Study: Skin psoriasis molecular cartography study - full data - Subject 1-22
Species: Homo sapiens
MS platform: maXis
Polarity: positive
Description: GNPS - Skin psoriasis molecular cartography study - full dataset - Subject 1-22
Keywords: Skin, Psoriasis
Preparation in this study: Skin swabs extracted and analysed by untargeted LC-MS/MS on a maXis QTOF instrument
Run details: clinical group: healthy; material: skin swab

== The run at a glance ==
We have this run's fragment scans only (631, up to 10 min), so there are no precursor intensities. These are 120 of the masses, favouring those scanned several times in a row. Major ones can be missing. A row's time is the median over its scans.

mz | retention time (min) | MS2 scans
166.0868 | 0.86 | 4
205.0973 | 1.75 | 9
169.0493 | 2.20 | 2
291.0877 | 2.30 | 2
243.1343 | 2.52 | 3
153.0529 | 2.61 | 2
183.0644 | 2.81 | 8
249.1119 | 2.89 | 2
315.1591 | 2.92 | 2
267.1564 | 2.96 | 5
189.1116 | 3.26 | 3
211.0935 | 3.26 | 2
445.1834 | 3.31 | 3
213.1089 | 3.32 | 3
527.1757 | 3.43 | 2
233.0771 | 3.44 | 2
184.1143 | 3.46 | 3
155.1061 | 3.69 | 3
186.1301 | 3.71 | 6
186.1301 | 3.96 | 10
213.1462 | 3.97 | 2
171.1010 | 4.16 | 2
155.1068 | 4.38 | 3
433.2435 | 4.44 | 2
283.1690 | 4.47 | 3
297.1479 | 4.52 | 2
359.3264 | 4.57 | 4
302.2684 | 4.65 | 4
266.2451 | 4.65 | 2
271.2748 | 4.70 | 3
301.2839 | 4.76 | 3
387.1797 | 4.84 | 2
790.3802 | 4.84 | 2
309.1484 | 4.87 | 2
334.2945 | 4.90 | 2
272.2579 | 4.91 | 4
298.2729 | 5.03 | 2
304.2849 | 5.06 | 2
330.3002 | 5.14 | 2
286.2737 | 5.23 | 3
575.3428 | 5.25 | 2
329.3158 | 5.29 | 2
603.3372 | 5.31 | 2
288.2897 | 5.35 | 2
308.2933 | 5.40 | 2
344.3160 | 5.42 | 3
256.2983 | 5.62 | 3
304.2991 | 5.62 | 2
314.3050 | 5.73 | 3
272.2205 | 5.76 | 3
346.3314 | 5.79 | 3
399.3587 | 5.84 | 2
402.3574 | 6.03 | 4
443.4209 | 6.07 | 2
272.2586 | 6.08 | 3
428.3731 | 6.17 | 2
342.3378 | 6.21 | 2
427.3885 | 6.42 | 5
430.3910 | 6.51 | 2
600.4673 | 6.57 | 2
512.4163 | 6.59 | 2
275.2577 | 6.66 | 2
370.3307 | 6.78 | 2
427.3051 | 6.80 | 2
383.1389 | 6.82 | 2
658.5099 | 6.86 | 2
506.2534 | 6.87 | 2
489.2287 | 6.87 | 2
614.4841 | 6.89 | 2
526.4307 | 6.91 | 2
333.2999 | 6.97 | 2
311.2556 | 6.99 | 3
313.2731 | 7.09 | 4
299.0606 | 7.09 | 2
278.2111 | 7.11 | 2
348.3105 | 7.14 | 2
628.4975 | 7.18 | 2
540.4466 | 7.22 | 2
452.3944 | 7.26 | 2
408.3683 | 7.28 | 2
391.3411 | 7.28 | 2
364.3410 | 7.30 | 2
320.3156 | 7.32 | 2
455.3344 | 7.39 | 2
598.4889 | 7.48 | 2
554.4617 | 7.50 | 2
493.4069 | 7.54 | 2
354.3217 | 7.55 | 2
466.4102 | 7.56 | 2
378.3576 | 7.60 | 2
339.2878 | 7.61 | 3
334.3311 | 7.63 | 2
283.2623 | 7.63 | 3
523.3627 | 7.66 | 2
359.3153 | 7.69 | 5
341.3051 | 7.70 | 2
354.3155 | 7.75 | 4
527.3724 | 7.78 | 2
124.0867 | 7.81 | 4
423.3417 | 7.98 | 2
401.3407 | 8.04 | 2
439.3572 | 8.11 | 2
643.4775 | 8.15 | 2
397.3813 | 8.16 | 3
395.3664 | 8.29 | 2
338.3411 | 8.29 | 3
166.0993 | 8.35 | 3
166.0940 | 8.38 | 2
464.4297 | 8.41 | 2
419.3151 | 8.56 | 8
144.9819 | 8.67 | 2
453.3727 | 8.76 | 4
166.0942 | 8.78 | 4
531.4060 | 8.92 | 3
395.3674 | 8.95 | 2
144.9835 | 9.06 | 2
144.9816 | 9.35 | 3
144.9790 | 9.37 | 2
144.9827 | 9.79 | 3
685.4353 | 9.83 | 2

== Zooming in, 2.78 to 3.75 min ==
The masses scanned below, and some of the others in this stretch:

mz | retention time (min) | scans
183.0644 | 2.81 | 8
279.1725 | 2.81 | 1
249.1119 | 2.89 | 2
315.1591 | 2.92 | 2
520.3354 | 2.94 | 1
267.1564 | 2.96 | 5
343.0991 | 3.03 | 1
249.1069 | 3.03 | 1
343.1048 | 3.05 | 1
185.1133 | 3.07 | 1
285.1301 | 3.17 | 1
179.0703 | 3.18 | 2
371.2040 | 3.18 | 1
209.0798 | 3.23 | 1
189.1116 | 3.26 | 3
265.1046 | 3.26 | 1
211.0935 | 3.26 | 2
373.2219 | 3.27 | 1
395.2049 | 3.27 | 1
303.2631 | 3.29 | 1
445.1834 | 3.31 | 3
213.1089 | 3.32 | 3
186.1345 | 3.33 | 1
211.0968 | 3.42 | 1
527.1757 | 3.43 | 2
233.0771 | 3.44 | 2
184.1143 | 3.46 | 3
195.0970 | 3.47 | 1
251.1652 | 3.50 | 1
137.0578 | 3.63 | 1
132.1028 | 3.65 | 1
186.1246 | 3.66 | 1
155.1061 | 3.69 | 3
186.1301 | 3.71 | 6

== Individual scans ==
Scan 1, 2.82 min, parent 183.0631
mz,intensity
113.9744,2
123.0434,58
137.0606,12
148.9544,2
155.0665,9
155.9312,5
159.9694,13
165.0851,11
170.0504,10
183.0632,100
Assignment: Ion formula probably C7H12NaO4+. Estimated probability 0.51.
Fragment ions: 123.0434 C7H7O2+ | 155.0665 C6H12NaO3+ loss of CO | 183.0632 precursor
Possible structures for C7H12O4 [M+Na]+ (probability): 1,3-Diacetoxypropane, CC(=O)OCCCOC(C)=O 0.13 | none of these 0.87

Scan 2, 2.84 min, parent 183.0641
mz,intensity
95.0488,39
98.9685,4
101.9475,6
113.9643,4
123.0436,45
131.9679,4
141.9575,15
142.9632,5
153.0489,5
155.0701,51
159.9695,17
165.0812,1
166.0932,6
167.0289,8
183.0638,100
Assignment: [M+H]+ of C9H10O4, probably Syringaldehyde, COc1cc(C=O)cc(OC)c1O. Estimated probability 0.79.
Fragment ions: 95.0488 C6H7O+ loss of C3H4O3 | 123.0436 C7H7O2+ loss of C2H4O2 | 155.0701 C8H11O3+ loss of CO | 183.0638 precursor
Possible structures for C9H10O4 [M+H]+ (probability): Syringaldehyde, COc1cc(C=O)cc(OC)c1O 0.79 | none of these 0.21

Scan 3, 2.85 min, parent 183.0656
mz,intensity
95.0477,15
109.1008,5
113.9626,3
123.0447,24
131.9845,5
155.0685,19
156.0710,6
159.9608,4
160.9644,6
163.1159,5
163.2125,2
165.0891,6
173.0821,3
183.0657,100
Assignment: Composition C9H11O4+; not identified further. A better scan would help confirm this.

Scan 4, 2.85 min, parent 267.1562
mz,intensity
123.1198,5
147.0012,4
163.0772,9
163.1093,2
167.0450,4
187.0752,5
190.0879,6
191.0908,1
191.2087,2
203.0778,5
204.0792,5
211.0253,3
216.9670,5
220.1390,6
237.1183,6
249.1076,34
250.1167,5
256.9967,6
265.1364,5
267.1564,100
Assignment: Ion formula probably C13H24NaO4+. A better scan would help confirm this.

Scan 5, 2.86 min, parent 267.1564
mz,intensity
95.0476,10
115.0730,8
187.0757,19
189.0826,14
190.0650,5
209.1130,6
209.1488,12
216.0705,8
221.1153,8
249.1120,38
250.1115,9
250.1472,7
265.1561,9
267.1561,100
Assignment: Ion formula probably C13H24NaO4+. A better scan would help confirm this.

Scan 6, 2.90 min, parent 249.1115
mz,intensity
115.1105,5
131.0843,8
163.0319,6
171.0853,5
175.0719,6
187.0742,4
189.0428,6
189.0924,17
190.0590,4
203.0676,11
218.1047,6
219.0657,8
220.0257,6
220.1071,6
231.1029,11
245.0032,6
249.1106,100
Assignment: Composition C14H17O4+; not identified further.

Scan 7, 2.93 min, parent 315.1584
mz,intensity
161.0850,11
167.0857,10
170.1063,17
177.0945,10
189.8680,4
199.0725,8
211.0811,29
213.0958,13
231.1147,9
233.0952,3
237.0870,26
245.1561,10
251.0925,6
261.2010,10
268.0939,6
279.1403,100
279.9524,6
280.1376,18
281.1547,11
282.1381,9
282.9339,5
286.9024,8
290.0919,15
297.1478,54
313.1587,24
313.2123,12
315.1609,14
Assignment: Ion C19H23O4+, likely [M+H]+ of C19H22O4; structure open.

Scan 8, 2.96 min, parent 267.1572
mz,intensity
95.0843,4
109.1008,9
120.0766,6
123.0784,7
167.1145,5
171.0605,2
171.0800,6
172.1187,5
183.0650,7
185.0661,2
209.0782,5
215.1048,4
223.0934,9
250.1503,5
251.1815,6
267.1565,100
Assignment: Ion formula probably C15H23O4+. A better scan would help confirm this.

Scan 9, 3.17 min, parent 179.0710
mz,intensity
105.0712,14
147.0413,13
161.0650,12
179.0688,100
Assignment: Ion formula probably C10H11O3+. A better scan would help confirm this.

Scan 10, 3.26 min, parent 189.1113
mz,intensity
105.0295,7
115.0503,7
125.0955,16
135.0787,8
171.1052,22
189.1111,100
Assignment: Ion C9H17O4+, likely [M+H]+ of C9H16O4; structure open.

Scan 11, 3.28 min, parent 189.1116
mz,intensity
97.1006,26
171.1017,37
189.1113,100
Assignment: Ion C9H17O4+, likely [M+H]+ of C9H16O4; structure open. Estimated probability 0.87.
Fragment ions: 97.1006 C7H13+ loss of C2H4O4 | 171.1017 C9H15O3+ loss of H2O | 189.1113 precursor
Possible structures for C9H16O4 [M+H]+ (probability): Azelaic acid, O=C(O)CCCCCCCC(=O)O 0.11 | none of these 0.89

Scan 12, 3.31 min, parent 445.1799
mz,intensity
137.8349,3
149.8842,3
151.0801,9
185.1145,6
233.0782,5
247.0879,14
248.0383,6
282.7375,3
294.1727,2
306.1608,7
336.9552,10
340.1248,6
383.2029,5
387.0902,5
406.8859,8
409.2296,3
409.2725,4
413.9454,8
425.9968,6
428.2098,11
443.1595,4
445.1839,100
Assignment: Ion formula probably C22H30NaO8+. A better scan would help confirm this.

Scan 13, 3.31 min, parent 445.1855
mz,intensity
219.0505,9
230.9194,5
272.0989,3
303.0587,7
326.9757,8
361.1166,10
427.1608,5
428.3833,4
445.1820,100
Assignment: Ion formula probably C22H30NaO8+. A better scan would help confirm this.

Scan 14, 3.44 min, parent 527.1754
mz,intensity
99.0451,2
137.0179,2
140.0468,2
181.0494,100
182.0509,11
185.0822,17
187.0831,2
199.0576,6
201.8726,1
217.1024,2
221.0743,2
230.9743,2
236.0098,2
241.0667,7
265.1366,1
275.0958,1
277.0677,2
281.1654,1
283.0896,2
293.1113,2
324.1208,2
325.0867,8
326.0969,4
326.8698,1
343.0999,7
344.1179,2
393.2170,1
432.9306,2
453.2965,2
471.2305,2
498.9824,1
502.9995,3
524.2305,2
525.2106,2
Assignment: Ion C24H31O13+, likely [M+H]+ of C24H30O13; structure open. A better scan would help confirm this. Estimated probability 0.75.
Fragment ions: 181.0494 C9H9O4+ | 343.0999 C15H19O9+
Possible structures for C24H30O13 [M+H]+ (probability): COc1cc(C(=O)OCC2OC(Oc3cc(OC)c(OC)c(OC)c3)C(O)C(O)C2O)cc(OC)c1O 0.16 | none of these 0.84

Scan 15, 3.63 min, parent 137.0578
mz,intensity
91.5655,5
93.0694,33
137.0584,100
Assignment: Ion formula probably C6H10NaO2+. This ion alone may not settle the call.

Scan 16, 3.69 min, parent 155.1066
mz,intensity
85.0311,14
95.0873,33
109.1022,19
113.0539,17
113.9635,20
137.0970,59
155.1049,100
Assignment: Mass differences fit H2O to 137.0970, CH2O2 to 109.1022. Small ions: 137.0970 C9H13O+, 109.1022 C8H13+.

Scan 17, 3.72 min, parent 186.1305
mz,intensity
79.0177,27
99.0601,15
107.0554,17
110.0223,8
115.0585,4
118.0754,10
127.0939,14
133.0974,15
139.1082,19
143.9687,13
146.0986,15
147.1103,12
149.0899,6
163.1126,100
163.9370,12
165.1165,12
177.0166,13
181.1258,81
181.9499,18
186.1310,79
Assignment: No annotation.

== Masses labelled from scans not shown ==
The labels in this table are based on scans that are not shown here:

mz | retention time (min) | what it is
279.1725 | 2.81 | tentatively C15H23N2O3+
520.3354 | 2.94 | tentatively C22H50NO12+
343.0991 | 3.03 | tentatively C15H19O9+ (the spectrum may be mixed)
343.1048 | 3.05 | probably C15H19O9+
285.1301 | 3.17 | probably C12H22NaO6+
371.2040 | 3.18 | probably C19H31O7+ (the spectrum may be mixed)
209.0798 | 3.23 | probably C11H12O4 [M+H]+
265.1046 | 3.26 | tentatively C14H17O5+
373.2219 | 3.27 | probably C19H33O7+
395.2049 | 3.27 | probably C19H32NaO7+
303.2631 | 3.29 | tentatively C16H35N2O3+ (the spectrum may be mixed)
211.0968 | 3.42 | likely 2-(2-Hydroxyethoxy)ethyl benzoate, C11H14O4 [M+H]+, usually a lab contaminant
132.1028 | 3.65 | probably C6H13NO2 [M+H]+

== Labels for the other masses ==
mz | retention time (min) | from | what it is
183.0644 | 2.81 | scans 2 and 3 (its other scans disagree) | likely Syringaldehyde, C9H10O4 [M+H]+
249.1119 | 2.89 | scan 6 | probably C14H17O4+
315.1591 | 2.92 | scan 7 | probably C19H22O4 [M+H]+
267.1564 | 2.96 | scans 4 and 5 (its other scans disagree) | tentatively C13H24NaO4+
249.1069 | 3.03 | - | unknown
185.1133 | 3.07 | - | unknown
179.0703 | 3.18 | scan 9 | tentatively C10H11O3+
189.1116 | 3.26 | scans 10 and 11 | probably C9H16O4 [M+H]+
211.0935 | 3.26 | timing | probably [M+Na]+ of the molecule that gives 189.1116 (C9H16O4)
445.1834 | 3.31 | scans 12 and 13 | tentatively C22H30NaO8+
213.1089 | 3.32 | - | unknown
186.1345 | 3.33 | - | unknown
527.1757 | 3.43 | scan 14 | probably C24H30O13 [M+H]+
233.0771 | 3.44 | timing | probably [M+Na]+ of the molecule that gives 211.0968 (likely 2-(2-Hydroxyethoxy)ethyl benzoate), usually a lab contaminant
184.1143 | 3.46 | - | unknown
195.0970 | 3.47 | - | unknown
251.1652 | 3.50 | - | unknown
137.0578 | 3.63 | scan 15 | tentatively C6H10NaO2+
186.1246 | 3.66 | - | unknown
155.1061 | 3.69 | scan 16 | unknown
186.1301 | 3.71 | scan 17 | unknown

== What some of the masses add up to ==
- At 3.26 min, 2 masses probably come from one molecule, C9H16O4: 189.1116 [M+H]+ and 211.0935 [M+Na]+.
- At 3.42 min, 2 masses probably come from one molecule, likely 2-(2-Hydroxyethoxy)ethyl benzoate (C11H14O4), usually a lab contaminant: 211.0968 [M+H]+ and 233.0771 [M+Na]+.